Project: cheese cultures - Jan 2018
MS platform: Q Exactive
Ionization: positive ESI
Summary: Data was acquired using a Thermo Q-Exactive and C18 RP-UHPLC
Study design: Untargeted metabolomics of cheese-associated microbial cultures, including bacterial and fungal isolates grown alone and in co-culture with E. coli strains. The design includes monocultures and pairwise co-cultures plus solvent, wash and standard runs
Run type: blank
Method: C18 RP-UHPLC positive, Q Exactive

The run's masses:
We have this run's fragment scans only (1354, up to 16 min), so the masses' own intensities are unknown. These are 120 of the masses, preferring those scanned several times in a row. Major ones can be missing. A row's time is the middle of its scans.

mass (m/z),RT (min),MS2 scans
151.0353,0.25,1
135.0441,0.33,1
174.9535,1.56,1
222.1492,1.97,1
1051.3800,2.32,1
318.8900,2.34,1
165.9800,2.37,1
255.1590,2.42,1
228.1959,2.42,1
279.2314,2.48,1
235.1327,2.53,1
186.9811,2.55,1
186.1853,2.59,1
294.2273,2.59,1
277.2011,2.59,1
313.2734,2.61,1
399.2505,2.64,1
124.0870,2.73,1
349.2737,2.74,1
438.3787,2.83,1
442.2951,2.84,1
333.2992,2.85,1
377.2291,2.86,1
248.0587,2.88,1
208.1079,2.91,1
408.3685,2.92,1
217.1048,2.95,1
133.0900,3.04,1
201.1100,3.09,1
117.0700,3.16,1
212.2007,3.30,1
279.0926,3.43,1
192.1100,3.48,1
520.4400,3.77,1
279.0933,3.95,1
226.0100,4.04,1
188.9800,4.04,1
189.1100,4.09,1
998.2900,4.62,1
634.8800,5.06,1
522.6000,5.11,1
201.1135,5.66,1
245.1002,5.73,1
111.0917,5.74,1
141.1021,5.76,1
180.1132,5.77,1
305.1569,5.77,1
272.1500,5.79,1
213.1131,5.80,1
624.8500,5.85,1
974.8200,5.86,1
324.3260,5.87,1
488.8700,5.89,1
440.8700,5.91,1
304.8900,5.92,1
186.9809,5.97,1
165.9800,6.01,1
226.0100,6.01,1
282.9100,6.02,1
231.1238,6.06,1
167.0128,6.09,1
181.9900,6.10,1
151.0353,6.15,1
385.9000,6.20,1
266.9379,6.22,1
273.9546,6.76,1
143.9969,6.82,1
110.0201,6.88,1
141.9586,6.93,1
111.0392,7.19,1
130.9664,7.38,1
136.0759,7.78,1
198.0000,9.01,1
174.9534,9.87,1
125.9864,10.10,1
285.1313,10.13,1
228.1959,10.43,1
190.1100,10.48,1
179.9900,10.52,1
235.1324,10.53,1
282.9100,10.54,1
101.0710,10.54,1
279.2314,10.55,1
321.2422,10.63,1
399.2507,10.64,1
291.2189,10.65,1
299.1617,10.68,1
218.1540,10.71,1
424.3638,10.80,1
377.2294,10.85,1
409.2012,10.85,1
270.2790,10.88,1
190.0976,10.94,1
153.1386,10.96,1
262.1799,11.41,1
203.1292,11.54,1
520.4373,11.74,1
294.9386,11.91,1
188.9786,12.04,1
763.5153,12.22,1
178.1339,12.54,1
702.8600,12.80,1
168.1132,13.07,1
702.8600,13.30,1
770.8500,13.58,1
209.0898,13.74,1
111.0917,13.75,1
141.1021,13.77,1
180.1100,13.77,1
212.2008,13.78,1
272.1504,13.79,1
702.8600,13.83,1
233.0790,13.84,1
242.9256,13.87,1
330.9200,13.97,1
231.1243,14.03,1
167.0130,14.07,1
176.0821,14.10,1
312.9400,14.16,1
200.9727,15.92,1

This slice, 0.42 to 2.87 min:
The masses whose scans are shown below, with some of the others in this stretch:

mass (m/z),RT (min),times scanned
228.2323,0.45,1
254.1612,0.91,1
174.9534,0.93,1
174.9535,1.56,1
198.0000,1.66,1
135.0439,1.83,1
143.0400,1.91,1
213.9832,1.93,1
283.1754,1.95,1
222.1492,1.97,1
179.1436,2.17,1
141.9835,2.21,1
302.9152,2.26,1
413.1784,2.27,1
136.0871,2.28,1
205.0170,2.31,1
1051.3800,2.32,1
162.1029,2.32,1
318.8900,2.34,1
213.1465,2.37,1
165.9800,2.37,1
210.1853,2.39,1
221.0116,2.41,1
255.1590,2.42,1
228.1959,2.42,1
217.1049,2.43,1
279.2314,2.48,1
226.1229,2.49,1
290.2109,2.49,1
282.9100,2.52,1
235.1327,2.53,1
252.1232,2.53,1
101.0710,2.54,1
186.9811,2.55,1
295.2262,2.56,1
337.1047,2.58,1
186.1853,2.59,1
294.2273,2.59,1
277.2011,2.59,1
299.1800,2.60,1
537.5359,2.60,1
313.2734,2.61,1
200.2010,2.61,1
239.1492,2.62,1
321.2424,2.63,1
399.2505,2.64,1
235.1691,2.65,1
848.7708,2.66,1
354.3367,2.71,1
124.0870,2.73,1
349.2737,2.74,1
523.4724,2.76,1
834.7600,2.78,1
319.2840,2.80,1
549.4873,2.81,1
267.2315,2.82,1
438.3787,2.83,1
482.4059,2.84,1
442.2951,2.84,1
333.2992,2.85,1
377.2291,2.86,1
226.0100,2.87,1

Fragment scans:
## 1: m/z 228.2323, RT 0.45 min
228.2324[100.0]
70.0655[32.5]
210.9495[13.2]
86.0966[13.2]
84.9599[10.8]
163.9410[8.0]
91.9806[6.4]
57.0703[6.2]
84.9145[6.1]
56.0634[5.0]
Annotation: C14H30NO+; most likely C14H29NO as [M+H]+. No structure assigned. Confidence 0.96.
Assigned peaks:
- 57.0703 C4H9+
- 70.0655 C4H8N+
- 86.0966 C5H12N+
- 228.2324 precursor
Possible structures for C14H29NO [M+H]+ (probability):
- Tetradecanamide, CCCCCCCCCCCCCC(N)=O 35%
- none of these 65%

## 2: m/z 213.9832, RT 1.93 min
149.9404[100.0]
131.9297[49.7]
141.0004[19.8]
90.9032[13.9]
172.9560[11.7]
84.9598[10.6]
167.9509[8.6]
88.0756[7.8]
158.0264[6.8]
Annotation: Reads as inorganic or metal-containing ion. Confidence 0.80.

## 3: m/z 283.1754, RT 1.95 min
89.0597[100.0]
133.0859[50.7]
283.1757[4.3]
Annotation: Tentatively Hexaethylene glycol, OCCOCCOCCOCCOCCOCCO (C12H26O7, [M+H]+). Confidence 0.55.
Assigned peaks:
- 89.0597 C4H9O2+
- 133.0859 C6H13O3+
- 283.1757 precursor
Possible structures for C12H26O7 [M+H]+ (probability):
- Hexaethylene glycol, OCCOCCOCCOCCOCCOCCO 55%
- none of these 45%

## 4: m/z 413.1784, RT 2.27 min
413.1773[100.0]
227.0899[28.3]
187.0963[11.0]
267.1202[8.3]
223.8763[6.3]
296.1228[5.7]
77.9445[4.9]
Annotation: C18H30NaO9+; most likely C18H30O9 as [M+Na]+. No structure assigned. A better scan would help confirm this. Confidence 0.91.
Assigned peaks:
- 187.0963 C9H15O4+
- 227.0899 C9H16NaO5+
- 267.1202 C12H20NaO5+
- 413.1773 precursor

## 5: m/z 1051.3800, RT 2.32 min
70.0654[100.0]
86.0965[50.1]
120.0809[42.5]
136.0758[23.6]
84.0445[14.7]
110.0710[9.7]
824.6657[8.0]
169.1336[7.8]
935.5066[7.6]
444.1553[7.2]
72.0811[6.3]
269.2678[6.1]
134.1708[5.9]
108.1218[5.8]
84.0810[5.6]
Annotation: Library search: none. Formula: undetermined. Small ions: 169.1336 C9H17N2O+, 136.0758 C8H10NO+, 120.0809 C8H10N+, 110.0710 C5H8N3+, 86.0965 C5H12N+, 84.0810 C5H10N+, 84.0445 C4H6NO+, 72.0811 C4H10N+, 70.0654 C4H8N+. Often a marker: 136.0758 (tyrosine immonium), 120.0809 (phenylalanine immonium), 86.0965 (leucine or isoleucine immonium); isomers are possible.

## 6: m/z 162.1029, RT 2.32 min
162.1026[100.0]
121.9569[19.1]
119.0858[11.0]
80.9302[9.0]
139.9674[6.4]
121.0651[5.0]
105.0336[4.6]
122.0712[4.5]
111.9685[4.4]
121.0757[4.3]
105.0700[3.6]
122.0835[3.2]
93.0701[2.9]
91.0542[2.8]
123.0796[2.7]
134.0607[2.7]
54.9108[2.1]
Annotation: Best ion formula, uncertain: C9H12N3+. The call may need more than this one scan.

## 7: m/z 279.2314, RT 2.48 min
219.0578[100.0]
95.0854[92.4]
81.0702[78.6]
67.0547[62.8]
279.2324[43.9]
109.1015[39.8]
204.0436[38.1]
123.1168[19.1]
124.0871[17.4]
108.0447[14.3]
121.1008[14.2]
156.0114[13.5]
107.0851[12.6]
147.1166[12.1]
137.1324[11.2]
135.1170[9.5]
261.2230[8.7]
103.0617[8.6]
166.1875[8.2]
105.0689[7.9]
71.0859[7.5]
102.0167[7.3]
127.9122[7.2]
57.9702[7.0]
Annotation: Ion formula C18H31O2+; adduct and structure open. Confidence 1.00. Class: Fatty Acyls.
Assigned peaks:
- 67.0547 C5H7+
- 71.0859 C5H11+
- 81.0702 C6H9+
- 95.0854 C7H11+
- 107.0851 C8H11+
- 109.1015 C8H13+
- 121.1008 C9H13+
- 123.1168 C9H15+
- 135.1170 C10H15+
- 137.1324 C10H17+
- 147.1166 C11H15+
- 279.2324 precursor

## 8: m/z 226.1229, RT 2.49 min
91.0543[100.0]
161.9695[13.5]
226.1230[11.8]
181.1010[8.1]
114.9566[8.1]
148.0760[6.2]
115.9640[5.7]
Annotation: Ion formula C15H16NO+; adduct and structure open. Confidence 0.93.
Assigned peaks:
- 91.0543 C7H7+
- 148.0760 C9H10NO+
- 181.1010 C14H13+
- 226.1230 precursor

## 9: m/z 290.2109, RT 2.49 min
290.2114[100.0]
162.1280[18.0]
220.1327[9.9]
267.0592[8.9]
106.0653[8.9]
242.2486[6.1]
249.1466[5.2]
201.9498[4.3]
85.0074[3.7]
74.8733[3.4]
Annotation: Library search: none. Formula: undetermined. Small ions: 162.1280 C11H16N+, 106.0653 C7H8N+.

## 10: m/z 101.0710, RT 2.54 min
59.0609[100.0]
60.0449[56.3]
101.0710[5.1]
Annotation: Ion formula C4H9N2O+; adduct and structure open. Confidence 1.00. Class: Carboxylic acids and derivatives.
Assigned peaks:
- 59.0609 C2H7N2+
- 60.0449 C2H6NO+
- 101.0710 precursor

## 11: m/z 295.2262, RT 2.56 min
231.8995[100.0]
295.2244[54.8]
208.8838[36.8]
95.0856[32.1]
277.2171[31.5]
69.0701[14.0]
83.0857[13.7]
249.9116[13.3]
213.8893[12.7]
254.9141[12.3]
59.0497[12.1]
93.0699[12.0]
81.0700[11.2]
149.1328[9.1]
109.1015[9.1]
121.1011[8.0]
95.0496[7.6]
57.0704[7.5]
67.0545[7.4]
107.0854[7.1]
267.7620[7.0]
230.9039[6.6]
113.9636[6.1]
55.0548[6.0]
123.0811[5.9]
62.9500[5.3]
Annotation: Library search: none. Formula: undetermined. Small ions: 149.1328 C11H17+, 123.0811 C8H11O+, 121.1011 C9H13+, 109.1015 C8H13+, 107.0854 C8H11+, 95.0856 C7H11+, 95.0496 C6H7O+, 93.0699 C7H9+, 83.0857 C6H11+, 81.0700 C6H9+, 69.0701 C5H9+, 67.0545 C5H7+, 59.0497 C3H7O+, 57.0704 C4H9+, 55.0548 C4H7+.

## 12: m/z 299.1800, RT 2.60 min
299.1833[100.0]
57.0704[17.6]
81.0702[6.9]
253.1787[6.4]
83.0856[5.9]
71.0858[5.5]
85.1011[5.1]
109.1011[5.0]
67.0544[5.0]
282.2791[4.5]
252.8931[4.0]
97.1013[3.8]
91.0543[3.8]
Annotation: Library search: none. Formula: undetermined. Small ions: 109.1011 C8H13+, 97.1013 C7H13+, 91.0543 C7H7+, 85.1011 C6H13+, 83.0856 C6H11+, 81.0702 C6H9+, 71.0858 C5H11+, 67.0544 C5H7+, 57.0704 C4H9+. Often a marker: 91.0543 (benzyl or tropylium); isomers are possible.

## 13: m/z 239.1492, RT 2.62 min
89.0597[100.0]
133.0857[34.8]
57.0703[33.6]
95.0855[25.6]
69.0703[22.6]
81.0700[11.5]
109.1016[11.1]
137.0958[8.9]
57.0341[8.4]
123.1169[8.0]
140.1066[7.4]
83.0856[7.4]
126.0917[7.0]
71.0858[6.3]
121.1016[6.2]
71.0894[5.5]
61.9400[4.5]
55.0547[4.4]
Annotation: Ion formula C10H23O6+; adduct and structure open. Confidence 0.98.
Assigned peaks:
- 55.0547 C4H7+
- 57.0341 C3H5O+
- 57.0703 C4H9+
- 69.0703 C5H9+
- 71.0858 C5H11+
- 81.0700 C6H9+
- 83.0856 C6H11+
- 89.0597 C4H9O2+
- 95.0855 C7H11+
- 109.1016 C8H13+
- 121.1016 C9H13+
- 123.1169 C9H15+
- 133.0857 C6H13O3+
- 137.0958 C9H13O+

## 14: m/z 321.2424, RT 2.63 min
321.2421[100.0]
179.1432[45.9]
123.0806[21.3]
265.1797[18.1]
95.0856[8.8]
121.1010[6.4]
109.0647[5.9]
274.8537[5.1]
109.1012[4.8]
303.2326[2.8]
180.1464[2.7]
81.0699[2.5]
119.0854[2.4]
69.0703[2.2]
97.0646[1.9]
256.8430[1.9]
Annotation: Ion formula C20H33O3+; adduct and structure open. Confidence 1.00.
Assigned peaks:
- 69.0703 C5H9+
- 81.0699 C6H9+
- 95.0856 C7H11+
- 97.0646 C6H9O+
- 109.0647 C7H9O+
- 109.1012 C8H13+
- 119.0854 C9H11+
- 121.1010 C9H13+
- 123.0806 C8H11O+
- 179.1432 C12H19O+
- 265.1797 C16H25O3+
- 303.2326 C20H31O2+
- 321.2421 precursor

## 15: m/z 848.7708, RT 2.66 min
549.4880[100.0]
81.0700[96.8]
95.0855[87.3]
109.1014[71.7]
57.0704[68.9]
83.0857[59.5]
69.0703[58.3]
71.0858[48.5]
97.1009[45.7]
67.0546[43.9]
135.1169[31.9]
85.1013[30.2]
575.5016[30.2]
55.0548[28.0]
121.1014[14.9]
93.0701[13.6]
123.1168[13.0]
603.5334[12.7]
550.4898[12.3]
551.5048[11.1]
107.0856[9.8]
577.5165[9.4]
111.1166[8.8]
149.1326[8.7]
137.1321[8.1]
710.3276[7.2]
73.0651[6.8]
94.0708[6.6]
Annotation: [M+NH4]+ of TG 50:2, C53H98O6 (rule-based lipid annotation).
Assigned peaks:
- 55.0548 C4H7+
- 57.0704 C4H9+
- 67.0546 C5H7+
- 69.0703 C5H9+
- 71.0858 C5H11+
- 73.0651 C4H9O+
- 81.0700 C6H9+
- 83.0857 C6H11+
- 85.1013 C6H13+
- 93.0701 C7H9+
- 95.0855 C7H11+
- 97.1009 C7H13+
- 107.0856 C8H11+
- 109.1014 C8H13+
- 111.1166 C8H15+
- 121.1014 C9H13+
- 123.1168 C9H15+
- 135.1169 C10H15+
- 137.1321 C10H17+
- 149.1326 C11H17+
- 549.4880 C35H65O4+
- 551.5048 C35H67O4+
- 575.5016 C37H67O4+
- 603.5334 C39H71O4+

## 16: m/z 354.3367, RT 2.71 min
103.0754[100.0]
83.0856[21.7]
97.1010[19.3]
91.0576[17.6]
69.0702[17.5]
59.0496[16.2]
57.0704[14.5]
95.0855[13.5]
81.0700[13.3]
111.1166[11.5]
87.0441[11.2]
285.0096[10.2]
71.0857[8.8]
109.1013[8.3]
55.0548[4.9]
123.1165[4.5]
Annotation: Ion formula C22H44NO2+; adduct and structure open. Confidence 0.99.
Assigned peaks:
- 55.0548 C4H7+
- 57.0704 C4H9+
- 59.0496 C3H7O+
- 69.0702 C5H9+
- 71.0857 C5H11+
- 81.0700 C6H9+
- 83.0856 C6H11+
- 87.0441 C4H7O2+
- 95.0855 C7H11+
- 97.1010 C7H13+
- 103.0754 C5H11O2+
- 109.1013 C8H13+
- 111.1166 C8H15+
- 123.1165 C9H15+

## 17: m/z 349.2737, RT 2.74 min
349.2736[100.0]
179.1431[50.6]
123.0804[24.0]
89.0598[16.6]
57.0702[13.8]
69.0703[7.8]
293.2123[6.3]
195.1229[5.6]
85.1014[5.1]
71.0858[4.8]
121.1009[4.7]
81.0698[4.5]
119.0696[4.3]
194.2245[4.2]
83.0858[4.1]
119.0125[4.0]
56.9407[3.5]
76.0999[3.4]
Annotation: Ion formula C22H37O3+; adduct and structure open. Confidence 0.99.
Assigned peaks:
- 57.0702 C4H9+
- 69.0703 C5H9+
- 71.0858 C5H11+
- 81.0698 C6H9+
- 83.0858 C6H11+
- 85.1014 C6H13+
- 119.0696 C5H11O3+
- 121.1009 C9H13+
- 123.0804 C8H11O+
- 179.1431 C12H19O+
- 293.2123 C18H29O3+
- 349.2736 precursor

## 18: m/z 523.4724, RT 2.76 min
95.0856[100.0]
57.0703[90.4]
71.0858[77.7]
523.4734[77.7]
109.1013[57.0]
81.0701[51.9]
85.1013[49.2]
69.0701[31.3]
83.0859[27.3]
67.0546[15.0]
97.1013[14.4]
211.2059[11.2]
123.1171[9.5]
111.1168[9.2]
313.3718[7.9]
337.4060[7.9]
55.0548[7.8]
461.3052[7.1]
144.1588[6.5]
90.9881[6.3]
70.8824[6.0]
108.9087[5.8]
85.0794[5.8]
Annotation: Ion formula C33H63O4+; adduct and structure open. Confidence 1.00.
Assigned peaks:
- 55.0548 C4H7+
- 57.0703 C4H9+
- 67.0546 C5H7+
- 69.0701 C5H9+
- 71.0858 C5H11+
- 81.0701 C6H9+
- 83.0859 C6H11+
- 85.1013 C6H13+
- 95.0856 C7H11+
- 97.1013 C7H13+
- 109.1013 C8H13+
- 111.1168 C8H15+
- 123.1171 C9H15+
- 211.2059 C14H27O+
- 523.4734 precursor

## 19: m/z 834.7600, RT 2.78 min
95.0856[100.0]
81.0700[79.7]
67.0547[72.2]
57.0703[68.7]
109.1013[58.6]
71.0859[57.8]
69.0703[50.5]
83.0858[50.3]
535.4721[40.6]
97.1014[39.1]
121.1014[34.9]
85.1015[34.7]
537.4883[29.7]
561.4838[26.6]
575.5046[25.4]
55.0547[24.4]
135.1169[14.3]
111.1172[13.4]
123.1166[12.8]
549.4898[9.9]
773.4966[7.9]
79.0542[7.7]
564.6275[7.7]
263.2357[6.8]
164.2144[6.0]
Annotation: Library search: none. Formula: undetermined. Small ions: 135.1169 C10H15+, 123.1166 C9H15+, 121.1014 C9H13+, 111.1172 C8H15+, 109.1013 C8H13+, 97.1014 C7H13+, 95.0856 C7H11+, 85.1015 C6H13+, 83.0858 C6H11+, 81.0700 C6H9+, 79.0542 C6H7+, 71.0859 C5H11+, 69.0703 C5H9+, 67.0547 C5H7+, 57.0703 C4H9+, 55.0547 C4H7+.

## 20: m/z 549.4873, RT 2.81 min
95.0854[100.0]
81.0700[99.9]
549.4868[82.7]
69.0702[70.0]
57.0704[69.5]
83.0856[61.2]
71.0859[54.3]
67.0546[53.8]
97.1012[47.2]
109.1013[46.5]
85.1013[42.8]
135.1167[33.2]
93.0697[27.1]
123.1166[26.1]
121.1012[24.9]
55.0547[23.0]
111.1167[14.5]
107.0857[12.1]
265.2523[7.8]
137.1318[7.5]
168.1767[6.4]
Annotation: Ion formula C35H65O4+; adduct and structure open. Confidence 1.00.
Assigned peaks:
- 55.0547 C4H7+
- 57.0704 C4H9+
- 67.0546 C5H7+
- 69.0702 C5H9+
- 71.0859 C5H11+
- 81.0700 C6H9+
- 83.0856 C6H11+
- 85.1013 C6H13+
- 93.0697 C7H9+
- 95.0854 C7H11+
- 97.1012 C7H13+
- 107.0857 C8H11+
- 109.1013 C8H13+
- 111.1167 C8H15+
- 121.1012 C9H13+
- 123.1166 C9H15+
- 135.1167 C10H15+
- 137.1318 C10H17+
- 265.2523 C18H33O+
- 549.4868 precursor

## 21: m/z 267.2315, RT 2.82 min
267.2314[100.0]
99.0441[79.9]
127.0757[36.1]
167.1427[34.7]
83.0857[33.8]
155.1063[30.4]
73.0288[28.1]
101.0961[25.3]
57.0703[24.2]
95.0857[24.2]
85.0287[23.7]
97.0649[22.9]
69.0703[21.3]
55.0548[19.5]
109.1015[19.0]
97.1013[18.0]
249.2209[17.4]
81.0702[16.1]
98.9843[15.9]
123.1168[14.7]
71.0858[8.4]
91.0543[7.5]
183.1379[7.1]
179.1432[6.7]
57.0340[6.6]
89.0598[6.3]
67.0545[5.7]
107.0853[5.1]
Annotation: Ion formula C17H31O2+; adduct and structure open. Confidence 0.99.
Assigned peaks:
- 55.0548 C4H7+
- 57.0340 C3H5O+
- 57.0703 C4H9+
- 67.0545 C5H7+
- 69.0703 C5H9+
- 71.0858 C5H11+
- 73.0288 C3H5O2+
- 81.0702 C6H9+
- 83.0857 C6H11+
- 85.0287 C4H5O2+
- 91.0543 C7H7+
- 95.0857 C7H11+
- 97.0649 C6H9O+
- 97.1013 C7H13+
- 99.0441 C5H7O2+
- 101.0961 C6H13O+
- 107.0853 C8H11+
- 109.1015 C8H13+
- 123.1168 C9H15+
- 127.0757 C7H11O2+
- 155.1063 C9H15O2+
- 167.1427 C11H19O+
- 179.1432 C12H19O+
- 183.1379 C11H19O2+
- 249.2209 C17H29O+
- 267.2314 precursor

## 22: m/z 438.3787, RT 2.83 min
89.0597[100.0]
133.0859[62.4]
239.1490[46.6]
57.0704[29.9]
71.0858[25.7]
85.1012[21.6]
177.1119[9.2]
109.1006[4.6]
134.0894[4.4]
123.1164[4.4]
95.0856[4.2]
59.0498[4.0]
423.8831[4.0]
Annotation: C23H52NO6+; most likely C23H48O6 as [M+NH4]+. No structure assigned. Confidence 0.87.
Assigned peaks:
- 57.0704 C4H9+
- 59.0498 C3H7O+
- 71.0858 C5H11+
- 85.1012 C6H13+
- 95.0856 C7H11+
- 109.1006 C8H13+
- 123.1164 C9H15+
- 239.1490 C10H23O6+
Possible structures for C23H48O6 [M+NH4]+ (probability):
- 2-[2-[2-[2-(2-tridecoxyethoxy)ethoxy]ethoxy]ethoxy]ethanol, CCCCCCCCCCCCCOCCOCCOCCOCCOCCO 13%
- CCCCCCCCCCCC(C)OCCOCCOCCOCCOCCO (in silico) 8%
- CCCCCCCC(CCCCC)OCCOCCOCCOCCOCCO 3%
- none of these 76%

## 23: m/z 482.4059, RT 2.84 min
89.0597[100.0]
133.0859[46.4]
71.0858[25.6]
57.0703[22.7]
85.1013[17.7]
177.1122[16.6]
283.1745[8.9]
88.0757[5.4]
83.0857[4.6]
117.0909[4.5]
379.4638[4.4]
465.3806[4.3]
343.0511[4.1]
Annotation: C25H56NO7+; most likely C25H52O7 as [M+NH4]+. No structure assigned. Confidence 0.97.
Assigned peaks:
- 57.0703 C4H9+
- 71.0858 C5H11+
- 83.0857 C6H11+
- 85.1013 C6H13+
- 117.0909 C6H13O2+
- 283.1745 C12H27O7+
- 465.3806 C25H53O7+

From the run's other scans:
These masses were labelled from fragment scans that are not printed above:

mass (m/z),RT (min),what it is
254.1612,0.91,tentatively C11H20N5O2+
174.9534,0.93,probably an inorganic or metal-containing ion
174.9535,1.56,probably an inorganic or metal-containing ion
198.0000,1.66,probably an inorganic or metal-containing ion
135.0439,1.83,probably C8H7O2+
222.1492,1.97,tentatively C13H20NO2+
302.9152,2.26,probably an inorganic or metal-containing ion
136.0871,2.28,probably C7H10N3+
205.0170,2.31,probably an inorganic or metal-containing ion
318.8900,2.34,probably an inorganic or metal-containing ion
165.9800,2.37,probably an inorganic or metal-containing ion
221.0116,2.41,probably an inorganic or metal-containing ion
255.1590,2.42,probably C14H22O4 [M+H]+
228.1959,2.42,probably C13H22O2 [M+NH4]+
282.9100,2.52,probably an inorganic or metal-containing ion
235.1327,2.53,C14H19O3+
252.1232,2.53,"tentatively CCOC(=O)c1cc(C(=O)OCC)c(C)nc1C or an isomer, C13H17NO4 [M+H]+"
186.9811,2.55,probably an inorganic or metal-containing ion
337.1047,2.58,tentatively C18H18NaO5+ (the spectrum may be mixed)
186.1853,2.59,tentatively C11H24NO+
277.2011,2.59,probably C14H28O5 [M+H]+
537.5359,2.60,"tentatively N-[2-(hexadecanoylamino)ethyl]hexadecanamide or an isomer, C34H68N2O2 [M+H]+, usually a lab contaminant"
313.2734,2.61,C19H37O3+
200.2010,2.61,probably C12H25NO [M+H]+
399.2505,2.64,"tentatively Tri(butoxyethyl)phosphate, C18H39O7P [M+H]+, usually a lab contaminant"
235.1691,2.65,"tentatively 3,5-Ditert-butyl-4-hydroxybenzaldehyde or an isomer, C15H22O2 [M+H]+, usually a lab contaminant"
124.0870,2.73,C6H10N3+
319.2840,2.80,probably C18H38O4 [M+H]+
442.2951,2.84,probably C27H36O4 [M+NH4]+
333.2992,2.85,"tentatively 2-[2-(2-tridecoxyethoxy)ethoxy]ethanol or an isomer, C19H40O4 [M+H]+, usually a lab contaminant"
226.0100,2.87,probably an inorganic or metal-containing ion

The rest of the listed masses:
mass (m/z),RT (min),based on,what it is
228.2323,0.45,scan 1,probably C14H29NO [M+H]+
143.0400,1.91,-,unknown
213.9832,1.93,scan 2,probably an inorganic or metal-containing ion
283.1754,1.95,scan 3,"tentatively Hexaethylene glycol, C12H26O7 [M+H]+, usually a lab contaminant"
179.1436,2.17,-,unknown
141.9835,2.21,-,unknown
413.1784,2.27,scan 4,probably C18H30O9 [M+Na]+
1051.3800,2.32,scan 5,unknown
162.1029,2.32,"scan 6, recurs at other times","tentatively C9H12N3+ (perhaps background, or a peak's tail)"
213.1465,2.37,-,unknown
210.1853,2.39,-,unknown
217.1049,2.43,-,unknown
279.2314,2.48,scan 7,C18H31O2+
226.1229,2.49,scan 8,C15H16NO+
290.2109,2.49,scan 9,unknown
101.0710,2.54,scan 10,C4H9N2O+
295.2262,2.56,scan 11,unknown
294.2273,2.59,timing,probably [M+NH4]+ of the molecule that gives 277.2011 (C14H28O5)
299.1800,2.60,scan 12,unknown
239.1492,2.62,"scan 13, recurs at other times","C10H23O6+ (perhaps background, or a peak's tail)"
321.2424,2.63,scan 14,C20H33O3+
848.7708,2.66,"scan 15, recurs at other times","TG 50:2, C53H98O6 [M+NH4]+ (perhaps background, or a peak's tail)"
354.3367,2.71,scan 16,C22H44NO2+
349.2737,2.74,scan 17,C22H37O3+
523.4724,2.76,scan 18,C33H63O4+
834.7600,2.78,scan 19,unknown
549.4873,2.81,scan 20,C35H65O4+
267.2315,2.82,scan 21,C17H31O2+
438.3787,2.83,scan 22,probably C23H48O6 [M+NH4]+
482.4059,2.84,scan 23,probably C25H52O7 [M+NH4]+
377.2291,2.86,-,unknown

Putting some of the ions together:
- At 2.59 min, 2 masses probably come from one molecule, C14H28O5: 277.2011 [M+H]+ and 294.2273 [M+NH4]+.